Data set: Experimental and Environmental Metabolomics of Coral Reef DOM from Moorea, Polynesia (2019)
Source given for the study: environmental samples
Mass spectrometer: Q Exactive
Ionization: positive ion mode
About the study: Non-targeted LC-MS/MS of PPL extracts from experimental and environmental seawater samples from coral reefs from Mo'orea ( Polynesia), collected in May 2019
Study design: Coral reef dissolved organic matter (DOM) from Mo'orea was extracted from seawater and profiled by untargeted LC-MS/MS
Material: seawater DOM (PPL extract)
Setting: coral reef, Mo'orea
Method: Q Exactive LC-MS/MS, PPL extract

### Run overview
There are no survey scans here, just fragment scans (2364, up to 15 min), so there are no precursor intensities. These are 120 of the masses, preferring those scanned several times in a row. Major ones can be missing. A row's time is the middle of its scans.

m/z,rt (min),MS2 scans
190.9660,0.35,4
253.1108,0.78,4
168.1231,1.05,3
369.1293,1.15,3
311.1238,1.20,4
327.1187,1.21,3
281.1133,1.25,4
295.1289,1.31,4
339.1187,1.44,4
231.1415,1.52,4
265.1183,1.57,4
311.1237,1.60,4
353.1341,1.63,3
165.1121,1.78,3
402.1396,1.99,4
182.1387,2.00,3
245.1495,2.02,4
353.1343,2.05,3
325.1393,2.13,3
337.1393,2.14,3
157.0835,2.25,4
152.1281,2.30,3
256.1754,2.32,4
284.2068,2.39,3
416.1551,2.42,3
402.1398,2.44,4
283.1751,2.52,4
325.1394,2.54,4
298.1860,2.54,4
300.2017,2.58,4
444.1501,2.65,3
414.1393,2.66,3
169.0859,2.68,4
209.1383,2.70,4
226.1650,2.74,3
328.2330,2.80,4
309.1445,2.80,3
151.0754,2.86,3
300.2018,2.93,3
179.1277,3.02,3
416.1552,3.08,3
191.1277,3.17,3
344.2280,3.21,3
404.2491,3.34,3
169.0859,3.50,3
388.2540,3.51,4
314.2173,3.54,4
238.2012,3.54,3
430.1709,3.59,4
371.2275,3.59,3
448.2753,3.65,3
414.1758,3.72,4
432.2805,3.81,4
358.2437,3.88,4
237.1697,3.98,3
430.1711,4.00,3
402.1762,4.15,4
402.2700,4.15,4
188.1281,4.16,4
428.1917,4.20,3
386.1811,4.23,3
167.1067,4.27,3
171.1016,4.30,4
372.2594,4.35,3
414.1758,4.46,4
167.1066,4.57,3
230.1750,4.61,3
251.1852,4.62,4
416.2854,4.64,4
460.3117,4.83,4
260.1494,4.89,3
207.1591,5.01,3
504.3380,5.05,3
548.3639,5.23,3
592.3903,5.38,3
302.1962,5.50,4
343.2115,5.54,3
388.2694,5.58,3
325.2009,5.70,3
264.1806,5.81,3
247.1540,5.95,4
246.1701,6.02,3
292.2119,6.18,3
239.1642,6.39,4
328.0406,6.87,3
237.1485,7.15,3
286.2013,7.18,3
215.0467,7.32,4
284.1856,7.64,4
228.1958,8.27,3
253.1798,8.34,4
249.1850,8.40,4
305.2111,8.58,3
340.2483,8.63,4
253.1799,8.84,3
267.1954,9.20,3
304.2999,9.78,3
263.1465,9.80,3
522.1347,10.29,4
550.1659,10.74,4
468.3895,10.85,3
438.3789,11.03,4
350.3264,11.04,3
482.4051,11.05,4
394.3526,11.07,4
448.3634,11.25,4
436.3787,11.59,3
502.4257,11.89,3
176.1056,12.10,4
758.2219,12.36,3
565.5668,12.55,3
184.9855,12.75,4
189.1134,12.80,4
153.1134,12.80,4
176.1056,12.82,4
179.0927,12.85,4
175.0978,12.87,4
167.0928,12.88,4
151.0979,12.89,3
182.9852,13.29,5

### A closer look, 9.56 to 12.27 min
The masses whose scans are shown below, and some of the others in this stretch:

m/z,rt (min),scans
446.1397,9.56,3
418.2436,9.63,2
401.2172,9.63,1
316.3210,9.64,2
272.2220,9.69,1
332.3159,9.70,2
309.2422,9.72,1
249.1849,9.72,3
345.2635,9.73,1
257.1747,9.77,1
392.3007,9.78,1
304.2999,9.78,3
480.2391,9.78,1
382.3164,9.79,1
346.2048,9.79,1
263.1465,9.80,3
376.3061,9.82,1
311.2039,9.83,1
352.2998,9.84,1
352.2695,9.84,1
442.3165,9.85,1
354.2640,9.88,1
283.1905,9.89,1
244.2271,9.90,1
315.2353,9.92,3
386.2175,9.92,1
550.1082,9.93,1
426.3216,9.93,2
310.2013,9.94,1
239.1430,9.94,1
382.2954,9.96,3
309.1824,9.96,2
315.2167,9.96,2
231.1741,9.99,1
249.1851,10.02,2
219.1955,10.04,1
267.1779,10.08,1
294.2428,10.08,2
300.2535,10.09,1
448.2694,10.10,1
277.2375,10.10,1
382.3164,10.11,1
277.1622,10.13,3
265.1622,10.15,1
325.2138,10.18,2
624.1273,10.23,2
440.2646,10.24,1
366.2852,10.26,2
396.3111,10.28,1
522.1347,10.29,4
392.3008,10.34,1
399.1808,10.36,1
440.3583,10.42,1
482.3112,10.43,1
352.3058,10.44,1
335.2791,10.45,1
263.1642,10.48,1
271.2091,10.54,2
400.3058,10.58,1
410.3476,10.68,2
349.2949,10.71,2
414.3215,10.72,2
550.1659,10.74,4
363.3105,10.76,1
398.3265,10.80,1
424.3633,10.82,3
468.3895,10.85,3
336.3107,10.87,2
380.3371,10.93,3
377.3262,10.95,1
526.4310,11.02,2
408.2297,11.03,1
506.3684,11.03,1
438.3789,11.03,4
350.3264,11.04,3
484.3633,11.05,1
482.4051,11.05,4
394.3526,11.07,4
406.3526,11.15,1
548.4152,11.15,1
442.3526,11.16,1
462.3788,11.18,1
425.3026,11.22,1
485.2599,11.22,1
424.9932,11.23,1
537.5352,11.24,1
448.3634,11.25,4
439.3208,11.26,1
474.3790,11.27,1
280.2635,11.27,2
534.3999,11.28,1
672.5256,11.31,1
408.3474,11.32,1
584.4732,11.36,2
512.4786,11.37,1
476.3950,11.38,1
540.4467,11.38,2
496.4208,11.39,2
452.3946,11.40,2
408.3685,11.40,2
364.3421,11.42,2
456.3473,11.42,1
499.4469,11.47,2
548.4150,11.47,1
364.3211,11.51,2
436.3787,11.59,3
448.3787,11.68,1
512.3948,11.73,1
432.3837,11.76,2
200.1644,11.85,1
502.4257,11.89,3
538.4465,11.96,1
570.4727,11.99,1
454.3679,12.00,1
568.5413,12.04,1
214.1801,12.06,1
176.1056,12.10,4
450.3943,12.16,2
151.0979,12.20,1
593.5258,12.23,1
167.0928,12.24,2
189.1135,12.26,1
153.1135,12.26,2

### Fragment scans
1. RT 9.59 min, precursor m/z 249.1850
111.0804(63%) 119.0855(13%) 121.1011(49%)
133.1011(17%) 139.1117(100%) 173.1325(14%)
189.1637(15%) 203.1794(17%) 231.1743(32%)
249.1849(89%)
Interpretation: Ion C16H25O2+, likely [M+H]+ of C16H24O2; structure open. Estimated probability 0.97.
Peaks: 249.1849 C16H25O2+ (precursor) | 231.1743 C16H23O+ loss of H2O | 203.1794 C15H23+ loss of CH2O2 | 189.1637 C14H21+ loss of C2H4O2 | 173.1325 C13H17+ loss of C3H8O2 | 139.1117 C9H15O+ loss of C7H10O | 133.1011 C10H13+ loss of C6H12O2 | 121.1011 C9H13+ loss of C7H12O2 | 119.0855 C9H11+ loss of C7H14O2 | 111.0804 C7H11O+ loss of C9H14O

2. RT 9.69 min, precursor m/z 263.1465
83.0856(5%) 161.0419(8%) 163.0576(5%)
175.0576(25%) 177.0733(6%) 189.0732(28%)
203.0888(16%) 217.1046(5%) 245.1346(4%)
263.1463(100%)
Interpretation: Composition C16H23OS+; not identified further. Estimated probability 0.91.
Peaks: 263.1463 C16H23OS+ (precursor) | 217.1046 C14H17S+ loss of C2H6O | 203.0888 C13H15S+ loss of C3H8O | 189.0732 C12H13S+ loss of C4H10O | 177.0733 C11H13S+ loss of C5H10O | 175.0576 C11H11S+ loss of C5H12O | 163.0576 C10H11S+ loss of C6H12O | 161.0419 C10H9S+ loss of C6H14O | 83.0856 C6H11+ loss of C10H12OS

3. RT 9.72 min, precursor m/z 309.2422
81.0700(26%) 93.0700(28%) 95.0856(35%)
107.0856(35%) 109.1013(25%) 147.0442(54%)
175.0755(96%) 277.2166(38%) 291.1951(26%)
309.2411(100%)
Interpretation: Composition C19H33O3+; not identified further. Estimated probability 1.00.
Peaks: 309.2411 C19H33O3+ (precursor) | 277.2166 C18H29O2+ loss of CH4O | 109.1013 C8H13+ | 107.0856 C8H11+ | 95.0856 C7H11+ | 93.0700 C7H9+ | 81.0700 C6H9+

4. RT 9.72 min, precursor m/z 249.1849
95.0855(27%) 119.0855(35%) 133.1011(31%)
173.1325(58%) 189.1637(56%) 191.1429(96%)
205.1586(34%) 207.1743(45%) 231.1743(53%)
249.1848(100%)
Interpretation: Composition C16H25O2+; not identified further. Estimated probability 1.00.
Peaks: 249.1848 C16H25O2+ (precursor) | 231.1743 C16H23O+ loss of H2O | 207.1743 C14H23O+ loss of C2H2O | 205.1586 C14H21O+ loss of C2H4O | 191.1429 C13H19O+ loss of C3H6O | 189.1637 C14H21+ loss of C2H4O2 | 173.1325 C13H17+ loss of C3H8O2 | 133.1011 C10H13+ loss of C6H12O2 | 119.0855 C9H11+ loss of C7H14O2 | 95.0855 C7H11+ loss of C9H14O2

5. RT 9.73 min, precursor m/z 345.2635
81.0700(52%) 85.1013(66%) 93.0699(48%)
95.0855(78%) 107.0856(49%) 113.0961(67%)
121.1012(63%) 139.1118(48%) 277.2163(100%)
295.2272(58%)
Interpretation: A weak lead: FA 18:1;O3 methyl ester, C19H36O5, [M+H]+. Estimated probability 0.53.
Peaks: 295.2272 C18H31O3+ | 277.2163 C18H29O2+ | 139.1118 C9H15O+ | 121.1012 C9H13+ | 113.0961 C7H13O+ | 107.0856 C8H11+ | 95.0855 C7H11+ | 93.0699 C7H9+ | 85.1013 C6H13+ | 81.0700 C6H9+

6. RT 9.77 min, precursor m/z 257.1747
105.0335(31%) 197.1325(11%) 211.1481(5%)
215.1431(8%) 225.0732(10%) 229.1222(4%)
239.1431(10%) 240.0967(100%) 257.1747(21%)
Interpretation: Best ion formula, uncertain: C14H25O4+.

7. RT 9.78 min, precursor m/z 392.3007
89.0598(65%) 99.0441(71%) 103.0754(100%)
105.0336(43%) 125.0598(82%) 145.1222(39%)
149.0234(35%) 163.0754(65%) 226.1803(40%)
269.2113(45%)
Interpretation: Best ion formula, uncertain: C20H42NO6+. This scan alone may not settle the call. Estimated probability 0.74.
Peaks: 163.0754 C10H11O2+ | 145.1222 C8H17O2+ | 125.0598 C7H9O2+ | 105.0336 C7H5O+ | 103.0754 C5H11O2+ | 99.0441 C5H7O2+ | 89.0598 C4H9O2+

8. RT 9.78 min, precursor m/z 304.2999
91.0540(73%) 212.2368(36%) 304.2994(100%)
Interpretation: [M]+ of C21H38N: Benzododecinium, CCCCCCCCCCCC[N+](C)(C)Cc1ccccc1, or an isomer much like it. Estimated probability 0.97. Likely class: Benzene and substituted derivatives.
Peaks: 304.2994 C21H38N+ (precursor) | 212.2368 C14H30N+ loss of C7H8 | 91.0540 C7H7+

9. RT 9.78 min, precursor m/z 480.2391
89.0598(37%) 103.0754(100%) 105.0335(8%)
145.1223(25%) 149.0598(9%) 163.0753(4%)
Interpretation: Small ions: 145.1223 C8H17O2+, 103.0754 C5H11O2+, 89.0598 C4H9O2+. Formula candidates: C28H34NO6+ 0.19. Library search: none.

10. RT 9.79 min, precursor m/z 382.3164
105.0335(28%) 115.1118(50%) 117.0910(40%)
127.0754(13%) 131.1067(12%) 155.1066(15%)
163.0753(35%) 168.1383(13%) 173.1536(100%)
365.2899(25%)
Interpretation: Ion C19H44NO6+, likely [M+NH4]+ of C19H40O6; structure open. Estimated probability 0.97. Likely class: Organooxygen compounds.
Peaks: 365.2899 C19H41O6+ loss of NH3 | 173.1536 C10H21O2+ | 168.1383 C10H18NO+ | 155.1066 C9H15O2+ | 131.1067 C7H15O2+ | 127.0754 C7H11O2+ | 117.0910 C6H13O2+ | 115.1118 C7H15O+ | 105.0335 C7H5O+

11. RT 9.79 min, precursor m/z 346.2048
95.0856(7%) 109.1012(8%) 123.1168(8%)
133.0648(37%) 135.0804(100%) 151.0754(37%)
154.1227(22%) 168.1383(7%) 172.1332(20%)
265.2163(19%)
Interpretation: Best ion formula, uncertain: C17H32NO4S+. This scan alone may not settle the call. Estimated probability 0.89.
Peaks: 265.2163 C17H29O2+ loss of H3NO2S | 172.1332 C9H18NO2+ loss of C8H14O2S | 168.1383 C10H18NO+ loss of C7H14O3S | 154.1227 C9H16NO+ loss of C8H16O3S | 151.0754 C9H11O2+ | 135.0804 C9H11O+ | 133.0648 C9H9O+ | 123.1168 C9H15+ | 109.1012 C8H13+ | 95.0856 C7H11+

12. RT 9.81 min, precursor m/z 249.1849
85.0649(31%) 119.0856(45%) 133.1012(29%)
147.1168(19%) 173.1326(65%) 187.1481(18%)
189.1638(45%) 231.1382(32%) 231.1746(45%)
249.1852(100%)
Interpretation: Composition C16H25O2+; not identified further. Estimated probability 1.00.
Peaks: 249.1852 C16H25O2+ (precursor) | 231.1746 C16H23O+ loss of H2O | 189.1638 C14H21+ loss of C2H4O2 | 187.1481 C14H19+ loss of C2H6O2 | 173.1326 C13H17+ loss of C3H8O2 | 147.1168 C11H15+ loss of C5H10O2 | 133.1012 C10H13+ loss of C6H12O2 | 119.0856 C9H11+ loss of C7H14O2 | 85.0649 C5H9O+ loss of C11H16O

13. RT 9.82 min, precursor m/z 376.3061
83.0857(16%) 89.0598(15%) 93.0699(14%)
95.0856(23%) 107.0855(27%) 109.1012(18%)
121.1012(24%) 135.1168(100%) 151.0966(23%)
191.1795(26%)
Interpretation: Ion C20H42NO5+, likely [M+NH4]+ of C20H38O5; structure open. Estimated probability 0.88.
Peaks: 191.1795 C14H23+ | 151.0966 C6H15O4+ | 135.1168 C10H15+ | 121.1012 C9H13+ | 109.1012 C8H13+ | 107.0855 C8H11+ | 95.0856 C7H11+ | 93.0699 C7H9+ | 83.0857 C6H11+

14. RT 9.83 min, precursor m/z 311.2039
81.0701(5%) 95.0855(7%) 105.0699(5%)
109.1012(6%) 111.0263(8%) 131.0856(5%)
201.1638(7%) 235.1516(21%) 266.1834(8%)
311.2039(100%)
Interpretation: Neutral losses: CH3NO to 266.1834. Small ions: 109.1012 C8H13+, 105.0699 C8H9+, 95.0855 C7H11+, 81.0701 C6H9+. Formula: undetermined. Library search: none.

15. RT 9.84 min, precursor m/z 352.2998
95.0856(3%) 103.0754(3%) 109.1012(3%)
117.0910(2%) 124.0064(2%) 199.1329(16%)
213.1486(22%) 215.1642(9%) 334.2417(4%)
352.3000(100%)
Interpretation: Small ions: 117.0910 C6H13O2+, 109.1012 C8H13+, 103.0754 C5H11O2+, 95.0856 C7H11+. Formula: undetermined. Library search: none.

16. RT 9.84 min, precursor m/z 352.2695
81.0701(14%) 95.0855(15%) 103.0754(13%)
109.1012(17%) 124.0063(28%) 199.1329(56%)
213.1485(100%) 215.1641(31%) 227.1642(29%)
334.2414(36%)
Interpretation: Best ion formula, uncertain: C17H38NO6+. This spectrum alone may not be enough to confirm it.

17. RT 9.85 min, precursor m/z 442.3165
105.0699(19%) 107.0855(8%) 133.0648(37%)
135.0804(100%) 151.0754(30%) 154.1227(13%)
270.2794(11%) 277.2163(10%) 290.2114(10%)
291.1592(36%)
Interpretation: Ion C24H44NO6+, likely [M+NH4]+ of C24H40O6; structure open. This scan alone may not settle the call. Estimated probability 0.84.
Ranked candidates for C24H40O6 [M+NH4]+: muqubilone, CC(=O)CCCC(C)(C)C(=O)CCC(C)=CCCC1(C)CCC(C(C)C(=O)O)OO1 16% | GEX1Q5, CC(=CC=CC(C)CC1(C)OC1C(C)C(O)C(C)O)C1OC(CC(=O)O)CCC1C 8% | COC(C(C)O)C(C)C1OC1(C)CCC=CC=C(C)C1OC(CC(=O)O)CCC1C 5% | none of these 71%
Peaks: 277.2163 C18H29O2+ loss of C6H15NO4 | 270.2794 C17H36NO+ loss of C7H8O5 | 154.1227 C9H16NO+ | 151.0754 C9H11O2+ | 135.0804 C9H11O+ | 133.0648 C9H9O+ | 107.0855 C8H11+ | 105.0699 C8H9+

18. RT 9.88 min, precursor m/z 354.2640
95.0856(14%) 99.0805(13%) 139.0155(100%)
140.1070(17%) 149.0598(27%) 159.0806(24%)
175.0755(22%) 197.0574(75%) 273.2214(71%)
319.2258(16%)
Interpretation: Ion C20H36NO4+, likely [M+NH4]+ of C20H32O4; structure open. Estimated probability 0.92.
Peaks: 273.2214 C19H29O+ | 175.0755 C11H11O2+ | 159.0806 C11H11O+ | 149.0598 C9H9O2+ | 99.0805 C6H11O+ | 95.0856 C7H11+

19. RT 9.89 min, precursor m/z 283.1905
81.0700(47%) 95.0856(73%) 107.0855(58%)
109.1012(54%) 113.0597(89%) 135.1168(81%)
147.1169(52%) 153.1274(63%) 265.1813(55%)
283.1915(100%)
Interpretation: Composition C16H27O4+; not identified further. Estimated probability 1.00.
Peaks: 283.1915 C16H27O4+ (precursor) | 153.1274 C10H17O+ loss of C6H10O3 | 147.1169 C11H15+ loss of C5H12O4 | 135.1168 C10H15+ loss of C6H12O4 | 113.0597 C6H9O2+ loss of C10H18O2 | 109.1012 C8H13+ loss of C8H14O4 | 107.0855 C8H11+ loss of C8H16O4 | 95.0856 C7H11+ loss of C9H16O4 | 81.0700 C6H9+

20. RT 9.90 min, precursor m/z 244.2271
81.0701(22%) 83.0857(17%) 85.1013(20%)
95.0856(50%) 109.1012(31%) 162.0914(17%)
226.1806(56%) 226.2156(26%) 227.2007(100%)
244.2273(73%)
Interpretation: [M+H]+ of C14H29NO2; a weak lead is N-lauroylethanolamine, CCCCCCCCCCCC(=O)NCCO or something close to it. Estimated probability 0.70. Likely class: Organonitrogen compounds.
Peaks: 244.2273 C14H30NO2+ (precursor) | 227.2007 C14H27O2+ loss of NH3 | 109.1012 C8H13+ | 95.0856 C7H11+ | 85.1013 C6H13+ loss of C8H17NO2 | 83.0857 C6H11+ loss of C8H19NO2 | 81.0701 C6H9+

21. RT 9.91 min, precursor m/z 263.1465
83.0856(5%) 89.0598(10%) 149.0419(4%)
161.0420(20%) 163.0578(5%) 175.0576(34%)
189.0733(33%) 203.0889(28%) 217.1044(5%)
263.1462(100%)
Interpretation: Ion C16H23OS+, likely [M+H]+ of C16H22OS; structure open. Estimated probability 0.81.
Ranked candidates for C16H22OS [M+H]+: CC1(C)CCCC2(C)c3ccccc3S(=O)CC12 (in silico) 11% | none of these 89%
Peaks: 263.1462 C16H23OS+ (precursor) | 217.1044 C14H17S+ loss of C2H6O | 203.0889 C13H15S+ loss of C3H8O | 189.0733 C12H13S+ loss of C4H10O | 175.0576 C11H11S+ loss of C5H12O | 163.0578 C10H11S+ loss of C6H12O | 161.0420 C10H9S+ loss of C6H14O | 149.0419 C9H9S+ loss of C7H14O | 83.0856 C6H11+ loss of C10H12OS

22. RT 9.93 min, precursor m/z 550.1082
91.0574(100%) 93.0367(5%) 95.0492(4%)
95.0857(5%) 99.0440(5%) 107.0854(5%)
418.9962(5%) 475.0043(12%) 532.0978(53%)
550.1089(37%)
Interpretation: Neutral losses: H2O to 532.0978. Small ions: 107.0854 C8H11+, 95.0857 C7H11+. Formula candidates: C17H28NO17S+ 0.45. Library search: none.

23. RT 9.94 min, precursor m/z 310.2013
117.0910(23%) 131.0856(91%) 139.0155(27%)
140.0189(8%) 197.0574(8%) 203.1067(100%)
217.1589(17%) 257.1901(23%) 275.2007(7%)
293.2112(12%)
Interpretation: Ion C17H28NO4+, likely [M+NH4]+ of C17H24O4; structure open. Much of the strong signal is not assigned to this ion.

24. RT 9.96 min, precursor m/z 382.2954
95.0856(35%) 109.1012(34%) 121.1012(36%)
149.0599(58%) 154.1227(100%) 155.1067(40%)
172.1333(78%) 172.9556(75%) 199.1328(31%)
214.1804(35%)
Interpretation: Composition C22H40NO4+; not identified further. Estimated probability 0.98.
Peaks: 214.1804 C12H24NO2+ loss of C10H16O2 | 199.1328 C11H19O3+ loss of C11H21NO | 172.1333 C9H18NO2+ | 155.1067 C9H15O2+ | 154.1227 C9H16NO+ | 149.0599 C9H9O2+ | 121.1012 C9H13+ | 109.1012 C8H13+ | 95.0856 C7H11+

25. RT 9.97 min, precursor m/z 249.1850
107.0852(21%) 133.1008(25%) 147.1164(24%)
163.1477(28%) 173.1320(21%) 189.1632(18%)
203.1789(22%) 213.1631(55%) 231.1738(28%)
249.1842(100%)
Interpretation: Composition C16H25O2+; not identified further. Estimated probability 1.00.
Peaks: 249.1842 C16H25O2+ (precursor) | 231.1738 C16H23O+ loss of H2O | 213.1631 C16H21+ loss of 2 H2O | 203.1789 C15H23+ loss of CH2O2 | 189.1632 C14H21+ loss of C2H4O2 | 173.1320 C13H17+ loss of C3H8O2 | 163.1477 C12H19+ loss of C4H6O2 | 147.1164 C11H15+ loss of C5H10O2 | 133.1008 C10H13+ loss of C6H12O2 | 107.0852 C8H11+ loss of C8H14O2

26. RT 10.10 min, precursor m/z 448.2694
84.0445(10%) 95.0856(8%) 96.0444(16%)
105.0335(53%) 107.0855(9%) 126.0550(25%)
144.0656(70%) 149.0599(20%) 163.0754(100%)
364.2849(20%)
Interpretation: Formula candidates: C25H38NO6+ 0.81. Assuming C25H38NO6+: assigned ions: 364.2849 C22H38NO3+, 163.0754 C10H11O2+, 149.0599 C9H9O2+, 107.0855 C8H11+, 105.0335 C7H5O+, 95.0856 C7H11+. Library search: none.

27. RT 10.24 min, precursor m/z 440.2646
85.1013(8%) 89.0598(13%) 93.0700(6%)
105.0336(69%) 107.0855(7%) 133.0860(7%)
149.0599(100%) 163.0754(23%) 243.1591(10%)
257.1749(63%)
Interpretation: Ion C23H38NO7+, likely [M+NH4]+ of C23H34O7; structure open. This scan alone may not settle the call. Estimated probability 0.81.
Peaks: 257.1749 C14H25O4+ loss of C9H13NO3 | 243.1591 C13H23O4+ loss of C10H15NO3 | 163.0754 C10H11O2+ | 149.0599 C9H9O2+ | 133.0860 C6H13O3+ | 107.0855 C8H11+ | 105.0336 C7H5O+ | 93.0700 C7H9+ | 89.0598 C4H9O2+ | 85.1013 C6H13+

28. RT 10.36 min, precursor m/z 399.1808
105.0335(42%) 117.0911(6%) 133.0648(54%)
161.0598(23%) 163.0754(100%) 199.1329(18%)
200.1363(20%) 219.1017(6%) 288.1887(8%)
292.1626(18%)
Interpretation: Ion C23H27O6+, likely [M+H]+ of C23H26O6; structure open. Estimated probability 0.83.
Peaks: 219.1017 C13H15O3+ loss of C10H12O3 | 199.1329 C11H19O3+ | 163.0754 C10H11O2+ | 161.0598 C10H9O2+ | 133.0648 C9H9O+ | 117.0911 C6H13O2+ | 105.0335 C7H5O+

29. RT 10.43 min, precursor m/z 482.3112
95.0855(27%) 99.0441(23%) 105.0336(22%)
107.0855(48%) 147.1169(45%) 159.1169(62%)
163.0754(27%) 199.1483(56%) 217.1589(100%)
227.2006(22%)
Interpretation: Ion C26H44NO7+, likely [M+NH4]+ of C26H40O7; structure open. This scan alone may not settle the call. Estimated probability 0.84.
Peaks: 227.2006 C14H27O2+ | 217.1589 C15H21O+ | 199.1483 C15H19+ | 163.0754 C10H11O2+ | 159.1169 C12H15+ | 147.1169 C11H15+ | 107.0855 C8H11+ | 105.0336 C7H5O+ | 99.0441 C5H7O2+ | 95.0855 C7H11+

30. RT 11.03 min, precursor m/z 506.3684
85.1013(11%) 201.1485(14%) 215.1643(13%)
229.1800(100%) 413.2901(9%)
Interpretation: Best ion formula, uncertain: C26H52NO8+. This ion alone may not settle the call. Estimated probability 0.90.
Peaks: 413.2901 C23H41O6+ | 229.1800 C13H25O3+ | 215.1643 C12H23O3+ | 201.1485 C11H21O3+ | 85.1013 C6H13+

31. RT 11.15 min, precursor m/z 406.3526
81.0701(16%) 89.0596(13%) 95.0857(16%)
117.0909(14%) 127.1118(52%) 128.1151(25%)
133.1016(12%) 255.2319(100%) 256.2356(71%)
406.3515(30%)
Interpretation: Best ion formula, uncertain: C22H48NO5+. This ion alone may not settle the call. Much of the strong signal is not assigned to this ion.

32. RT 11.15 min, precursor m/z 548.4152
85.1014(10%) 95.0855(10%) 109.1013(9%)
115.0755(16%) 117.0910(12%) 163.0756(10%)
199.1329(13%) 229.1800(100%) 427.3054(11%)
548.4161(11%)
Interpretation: Formula candidates: C29H58NO8+ 0.67. Assuming C29H58NO8+: peaks explained: 229.1800 C13H25O3+, 199.1329 C11H19O3+, 163.0756 C10H11O2+, 117.0910 C6H13O2+, 115.0755 C6H11O2+, 109.1013 C8H13+, 95.0855 C7H11+, 85.1014 C6H13+. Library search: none.

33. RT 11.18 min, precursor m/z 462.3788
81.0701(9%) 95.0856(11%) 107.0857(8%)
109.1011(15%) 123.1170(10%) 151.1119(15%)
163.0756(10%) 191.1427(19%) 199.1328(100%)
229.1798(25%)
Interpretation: Ion C25H52NO6+, likely [M+NH4]+ of C25H48O6; structure open. Estimated probability 0.71.
Peaks: 229.1798 C13H25O3+ | 199.1328 C11H19O3+ | 191.1427 C13H19O+ | 163.0756 C10H11O2+ | 151.1119 C10H15O+ | 123.1170 C9H15+ | 109.1011 C8H13+ | 107.0857 C8H11+ | 95.0856 C7H11+ | 81.0701 C6H9+

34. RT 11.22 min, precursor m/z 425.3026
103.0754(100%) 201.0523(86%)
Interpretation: Formula candidates: C21H46O6P+ 0.76; C26H42NaO3+ 0.11. If right, neutral C21H45O6P, [M+H]+. Assuming C21H46O6P+: assigned product ions: 201.0523 C5H14O6P+, 103.0754 C5H11O2+. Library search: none.

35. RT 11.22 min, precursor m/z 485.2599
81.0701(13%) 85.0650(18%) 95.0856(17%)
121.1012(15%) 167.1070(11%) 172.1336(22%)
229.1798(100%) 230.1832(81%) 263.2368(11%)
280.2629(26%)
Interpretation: Small ions: 172.1336 C9H18NO2+, 167.1070 C10H15O2+, 121.1012 C9H13+, 95.0856 C7H11+, 85.0650 C5H9O+, 81.0701 C6H9+. Formula: undetermined. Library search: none.

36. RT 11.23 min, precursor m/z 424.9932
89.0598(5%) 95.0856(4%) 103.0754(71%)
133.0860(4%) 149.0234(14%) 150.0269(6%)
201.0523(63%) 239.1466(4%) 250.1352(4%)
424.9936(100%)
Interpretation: Small ions: 133.0860 C6H13O3+, 103.0754 C5H11O2+, 95.0856 C7H11+, 89.0598 C4H9O2+. Formula candidates: C15H14KO10S+ 0.11. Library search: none.

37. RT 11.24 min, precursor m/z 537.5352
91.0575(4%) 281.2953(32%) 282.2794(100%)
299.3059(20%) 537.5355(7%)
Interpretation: Likely N-[2-(hexadecanoylamino)ethyl]hexadecanamide, CCCCCCCCCCCCCCCC(=O)NCCNC(=O)CCCCCCCCCCCCCCC or a close isomer (C34H68N2O2, [M+H]+). Estimated probability 0.73. Likely class: Fatty Acyls.
Peaks: 537.5355 C34H69N2O2+ (precursor) | 299.3059 C18H39N2O+ | 282.2794 C18H36NO+ | 281.2953 C18H37N2+

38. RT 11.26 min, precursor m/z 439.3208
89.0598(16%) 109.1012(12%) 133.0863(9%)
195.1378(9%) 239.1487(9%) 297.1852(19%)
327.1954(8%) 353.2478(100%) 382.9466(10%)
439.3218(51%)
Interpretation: Best ion formula, uncertain: C29H43O3+. Estimated probability 0.65.
Peaks: 439.3218 C29H43O3+ (precursor) | 353.2478 C24H33O2+ loss of C5H10O | 327.1954 C21H27O3+ loss of C8H16 | 297.1852 C20H25O2+ loss of C9H18O | 195.1378 C12H19O2+ | 109.1012 C8H13+

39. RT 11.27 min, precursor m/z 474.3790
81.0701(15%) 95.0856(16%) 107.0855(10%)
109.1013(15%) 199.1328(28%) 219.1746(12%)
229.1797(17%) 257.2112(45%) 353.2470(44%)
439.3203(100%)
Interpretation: Ion C26H52NO6+, likely [M+NH4]+ of C26H48O6; structure open. This scan alone may not settle the call. Estimated probability 0.77.
Peaks: 257.2112 C15H29O3+ | 229.1797 C13H25O3+ | 219.1746 C15H23O+ | 199.1328 C11H19O3+ | 109.1013 C8H13+ | 107.0855 C8H11+ | 95.0856 C7H11+ | 81.0701 C6H9+

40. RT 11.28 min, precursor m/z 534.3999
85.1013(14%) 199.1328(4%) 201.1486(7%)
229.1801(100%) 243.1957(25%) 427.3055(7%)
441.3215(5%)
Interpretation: Best ion formula, uncertain: C28H56NO8+. Estimated probability 0.72.
Peaks: 441.3215 C25H45O6+ | 243.1957 C14H27O3+ | 229.1801 C13H25O3+ | 201.1486 C11H21O3+ | 199.1328 C11H19O3+ | 85.1013 C6H13+

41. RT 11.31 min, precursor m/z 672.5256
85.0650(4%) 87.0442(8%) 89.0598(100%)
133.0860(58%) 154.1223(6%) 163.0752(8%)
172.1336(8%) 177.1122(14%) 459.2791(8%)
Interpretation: Ion C34H74NO11+, likely [M+NH4]+ of C34H70O11; structure open. Estimated probability 0.89. Likely class: Organooxygen compounds.
Ranked candidates for C34H70O11 [M+NH4]+: CCCCCCCCCCCCCCOCCOCCOCCOCCOCCOCCOCCOCCOCCOCCO 28% | CCCCCCCCCCCCC(C)OCCOCCOCCOCCOCCOCCOCCOCCOCCOCCO (in silico) 5% | none of these 67%
Peaks: 459.2791 C20H43O11+ | 177.1122 C8H17O4+ | 172.1336 C9H18NO2+ | 163.0752 C10H11O2+ | 154.1223 C9H16NO+ | 133.0860 C6H13O3+ | 89.0598 C4H9O2+ | 87.0442 C4H7O2+ | 85.0650 C5H9O+

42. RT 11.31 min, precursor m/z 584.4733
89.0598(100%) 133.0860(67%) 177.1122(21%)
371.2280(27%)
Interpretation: [M+NH4]+ of C30H62O9; a weak lead is CCCCCCCCCCCCCCOCCOCCOCCOCCOCCOCCOCCOCCO or something close to it. Estimated probability 0.60. Likely class: Organooxygen compounds.
Peaks: 371.2280 C16H35O9+ | 177.1122 C8H17O4+ | 133.0860 C6H13O3+ | 89.0598 C4H9O2+

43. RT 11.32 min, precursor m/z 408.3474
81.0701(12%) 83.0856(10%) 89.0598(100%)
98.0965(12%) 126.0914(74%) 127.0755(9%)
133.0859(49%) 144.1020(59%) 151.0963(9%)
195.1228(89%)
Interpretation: Ion C25H46NO3+, likely [M+H]+ of C25H45NO3; structure open. This scan alone may not settle the call. Estimated probability 0.74.
Peaks: 144.1020 C7H14NO2+ | 127.0755 C7H11O2+ | 126.0914 C7H12NO+ | 98.0965 C6H12N+ | 83.0856 C6H11+ | 81.0701 C6H9+

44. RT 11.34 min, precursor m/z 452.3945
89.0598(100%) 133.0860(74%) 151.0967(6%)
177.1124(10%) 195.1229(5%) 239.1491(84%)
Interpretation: Likely CCCCCCCCCCCCCCOCCOCCOCCOCCOCCO or a close isomer (C24H50O6, [M+NH4]+). Estimated probability 0.75. Likely class: Organooxygen compounds.
Peaks: 239.1491 C10H23O6+ | 195.1229 C8H19O5+ | 151.0967 C6H15O4+

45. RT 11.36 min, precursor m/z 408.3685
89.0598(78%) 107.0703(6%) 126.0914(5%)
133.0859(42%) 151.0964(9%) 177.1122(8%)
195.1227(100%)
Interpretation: [M+NH4]+ of C22H46O5; a weak lead is 2-[2-[2-(2-tetradecoxyethoxy)ethoxy]ethoxy]ethanol, CCCCCCCCCCCCCCOCCOCCOCCOCCO or something close to it. Estimated probability 0.64.
Peaks: 195.1227 C8H19O5+ | 151.0964 C6H15O4+ | 107.0703 C4H11O3+

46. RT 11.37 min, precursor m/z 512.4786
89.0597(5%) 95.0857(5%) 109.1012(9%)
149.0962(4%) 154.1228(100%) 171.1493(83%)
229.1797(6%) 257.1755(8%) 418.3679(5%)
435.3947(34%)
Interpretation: Small ions: 171.1493 C9H19N2O+, 154.1228 C9H16NO+, 109.1012 C8H13+. Formula candidates: C30H62N3O3+ 0.48. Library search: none.

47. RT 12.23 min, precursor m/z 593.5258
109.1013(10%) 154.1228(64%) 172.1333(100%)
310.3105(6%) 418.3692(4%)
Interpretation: Formula candidates: C36H69N2O4+ 0.85. Assuming C36H69N2O4+: peaks explained: 418.3692 C27H48NO2+, 310.3105 C20H40NO+, 172.1333 C9H18NO2+, 154.1228 C9H16NO+, 109.1013 C8H13+. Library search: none.

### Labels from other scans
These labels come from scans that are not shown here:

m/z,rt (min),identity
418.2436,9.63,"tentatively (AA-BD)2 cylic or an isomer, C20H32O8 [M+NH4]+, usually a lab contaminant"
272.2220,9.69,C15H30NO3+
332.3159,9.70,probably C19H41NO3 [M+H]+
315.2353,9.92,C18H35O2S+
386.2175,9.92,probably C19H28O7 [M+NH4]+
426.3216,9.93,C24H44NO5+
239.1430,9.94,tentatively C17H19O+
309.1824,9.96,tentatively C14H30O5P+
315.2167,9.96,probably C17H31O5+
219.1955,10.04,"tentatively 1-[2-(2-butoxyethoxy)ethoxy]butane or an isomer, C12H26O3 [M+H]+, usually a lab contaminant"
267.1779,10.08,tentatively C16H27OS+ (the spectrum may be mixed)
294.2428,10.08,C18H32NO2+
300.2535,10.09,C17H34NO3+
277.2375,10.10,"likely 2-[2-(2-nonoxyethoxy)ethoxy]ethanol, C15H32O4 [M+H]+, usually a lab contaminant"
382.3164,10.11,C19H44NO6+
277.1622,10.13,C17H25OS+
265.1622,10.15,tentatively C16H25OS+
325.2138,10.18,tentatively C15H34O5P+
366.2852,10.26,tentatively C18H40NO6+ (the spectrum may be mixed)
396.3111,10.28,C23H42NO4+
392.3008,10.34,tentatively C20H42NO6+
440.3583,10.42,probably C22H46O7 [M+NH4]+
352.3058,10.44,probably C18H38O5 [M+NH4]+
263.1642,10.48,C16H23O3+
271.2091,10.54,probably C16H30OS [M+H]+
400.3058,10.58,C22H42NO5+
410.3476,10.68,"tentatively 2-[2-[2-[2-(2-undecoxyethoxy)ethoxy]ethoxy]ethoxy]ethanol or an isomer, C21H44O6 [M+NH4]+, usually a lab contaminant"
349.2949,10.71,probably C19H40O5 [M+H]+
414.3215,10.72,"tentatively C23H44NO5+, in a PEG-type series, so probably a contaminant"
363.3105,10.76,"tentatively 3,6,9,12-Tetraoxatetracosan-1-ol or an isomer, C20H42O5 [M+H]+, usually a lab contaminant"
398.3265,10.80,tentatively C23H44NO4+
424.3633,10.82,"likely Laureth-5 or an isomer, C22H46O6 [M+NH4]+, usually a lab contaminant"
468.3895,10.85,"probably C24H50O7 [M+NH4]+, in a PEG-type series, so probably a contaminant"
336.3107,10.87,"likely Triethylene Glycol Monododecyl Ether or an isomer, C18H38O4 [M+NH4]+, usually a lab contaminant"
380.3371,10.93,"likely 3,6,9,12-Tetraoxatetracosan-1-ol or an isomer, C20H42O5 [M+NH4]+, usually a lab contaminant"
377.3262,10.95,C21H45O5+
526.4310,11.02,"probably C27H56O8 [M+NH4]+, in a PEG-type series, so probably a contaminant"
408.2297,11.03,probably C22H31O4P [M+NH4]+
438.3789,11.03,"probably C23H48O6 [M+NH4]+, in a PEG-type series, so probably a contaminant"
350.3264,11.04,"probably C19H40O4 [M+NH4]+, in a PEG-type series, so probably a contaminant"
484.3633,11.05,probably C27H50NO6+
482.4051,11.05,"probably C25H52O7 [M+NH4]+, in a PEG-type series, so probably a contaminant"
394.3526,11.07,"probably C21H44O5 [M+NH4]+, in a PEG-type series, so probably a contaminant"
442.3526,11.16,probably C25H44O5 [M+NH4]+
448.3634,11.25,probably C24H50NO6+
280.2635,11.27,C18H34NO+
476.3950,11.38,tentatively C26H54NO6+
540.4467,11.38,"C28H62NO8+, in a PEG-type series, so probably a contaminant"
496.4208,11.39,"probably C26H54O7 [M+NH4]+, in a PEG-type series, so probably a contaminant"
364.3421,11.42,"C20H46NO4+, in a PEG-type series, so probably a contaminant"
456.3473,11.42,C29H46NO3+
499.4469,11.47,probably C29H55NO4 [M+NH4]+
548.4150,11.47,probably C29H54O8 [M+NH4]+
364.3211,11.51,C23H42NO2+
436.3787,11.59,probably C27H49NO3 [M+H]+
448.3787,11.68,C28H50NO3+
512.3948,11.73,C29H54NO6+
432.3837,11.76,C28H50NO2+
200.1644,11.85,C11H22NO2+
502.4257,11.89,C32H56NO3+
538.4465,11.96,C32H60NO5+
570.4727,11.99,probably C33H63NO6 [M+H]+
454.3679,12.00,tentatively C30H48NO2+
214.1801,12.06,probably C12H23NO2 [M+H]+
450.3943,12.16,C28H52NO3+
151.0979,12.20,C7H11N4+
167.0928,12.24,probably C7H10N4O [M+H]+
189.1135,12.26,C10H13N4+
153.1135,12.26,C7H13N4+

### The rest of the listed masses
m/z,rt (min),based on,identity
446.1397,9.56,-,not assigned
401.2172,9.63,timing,"probably [M+H]+ of the molecule that gives 418.2436 (tentatively (AA-BD)2 cylic or an isomer), usually a lab contaminant"
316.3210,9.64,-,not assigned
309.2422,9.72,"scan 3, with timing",probably [M+H-2H2O]+ of the molecule that gives 345.2635 (tentatively FA 18:1;O3 methyl ester)
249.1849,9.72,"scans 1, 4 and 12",probably C16H24O2 [M+H]+
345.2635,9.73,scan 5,"tentatively FA 18:1;O3 methyl ester, C19H36O5 [M+H]+"
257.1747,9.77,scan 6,tentatively C14H25O4+
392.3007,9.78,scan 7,tentatively C20H42NO6+
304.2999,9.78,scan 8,"Benzododecinium or an isomer, C21H38N [M]+, usually a lab contaminant"
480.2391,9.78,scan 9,not assigned
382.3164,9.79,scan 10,probably C19H40O6 [M+NH4]+
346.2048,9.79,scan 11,tentatively C17H32NO4S+
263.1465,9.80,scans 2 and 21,probably C16H22OS [M+H]+
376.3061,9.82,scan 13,probably C20H38O5 [M+NH4]+
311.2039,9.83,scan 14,not assigned
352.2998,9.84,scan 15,not assigned
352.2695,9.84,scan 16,tentatively C17H38NO6+
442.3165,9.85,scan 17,probably C24H40O6 [M+NH4]+
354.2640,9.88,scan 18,probably C20H32O4 [M+NH4]+
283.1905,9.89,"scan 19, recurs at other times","C16H27O4+ (perhaps background, or a peak's tail)"
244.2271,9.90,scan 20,"tentatively N-lauroylethanolamine or an isomer, C14H29NO2 [M+H]+"
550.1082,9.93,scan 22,not assigned
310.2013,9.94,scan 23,probably C17H24O4 [M+NH4]+ (the spectrum may be mixed)
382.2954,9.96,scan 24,C22H40NO4+
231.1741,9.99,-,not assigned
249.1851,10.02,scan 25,C16H25O2+
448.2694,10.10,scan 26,not assigned
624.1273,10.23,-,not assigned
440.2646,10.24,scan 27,probably C23H34O7 [M+NH4]+
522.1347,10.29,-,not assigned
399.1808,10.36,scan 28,probably C23H26O6 [M+H]+
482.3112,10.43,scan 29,probably C26H40O7 [M+NH4]+
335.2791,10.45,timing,probably [M+H]+ of the molecule that gives 352.3058 (C18H38O5)
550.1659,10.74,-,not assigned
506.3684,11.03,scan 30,tentatively C26H52NO8+
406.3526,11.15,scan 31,tentatively C22H48NO5+ (the spectrum may be mixed)
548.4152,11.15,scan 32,not assigned
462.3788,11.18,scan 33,probably C25H48O6 [M+NH4]+
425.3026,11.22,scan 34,not assigned
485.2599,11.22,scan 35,not assigned
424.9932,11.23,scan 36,not assigned
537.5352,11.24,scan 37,"likely N-[2-(hexadecanoylamino)ethyl]hexadecanamide or an isomer, C34H68N2O2 [M+H]+, usually a lab contaminant"
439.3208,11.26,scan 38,tentatively C29H43O3+
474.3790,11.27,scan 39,probably C26H48O6 [M+NH4]+
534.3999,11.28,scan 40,tentatively C28H56NO8+
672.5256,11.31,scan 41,"probably C34H70O11 [M+NH4]+, in a PEG-type series, so probably a contaminant"
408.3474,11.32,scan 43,probably C25H45NO3 [M+H]+
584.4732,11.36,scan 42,"tentatively CCCCCCCCCCCCCCOCCOCCOCCOCCOCCOCCOCCOCCO or an isomer, C30H62O9 [M+NH4]+, usually a lab contaminant"
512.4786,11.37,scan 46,not assigned
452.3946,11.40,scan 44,"likely CCCCCCCCCCCCCCOCCOCCOCCOCCOCCO or an isomer, C24H50O6 [M+NH4]+, usually a lab contaminant"
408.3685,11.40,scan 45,"tentatively 2-[2-[2-(2-tetradecoxyethoxy)ethoxy]ethoxy]ethanol or an isomer, C22H46O5 [M+NH4]+, usually a lab contaminant"
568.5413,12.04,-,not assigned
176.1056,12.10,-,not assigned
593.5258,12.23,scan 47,not assigned

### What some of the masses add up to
- At 9.63 min, 2 masses probably come from one molecule, tentatively (AA-BD)2 cylic or an isomer (C20H32O8), usually a lab contaminant: 418.2436 [M+NH4]+ and 401.2172 [M+H]+.
- At 9.73 min, 2 masses probably come from one molecule, tentatively FA 18:1;O3 methyl ester (C19H36O5): 345.2635 [M+H]+ and 309.2422 [M+H-2H2O]+.
- At 10.44 min, 2 masses probably come from one molecule, C18H38O5: 352.3058 [M+NH4]+ and 335.2791 [M+H]+.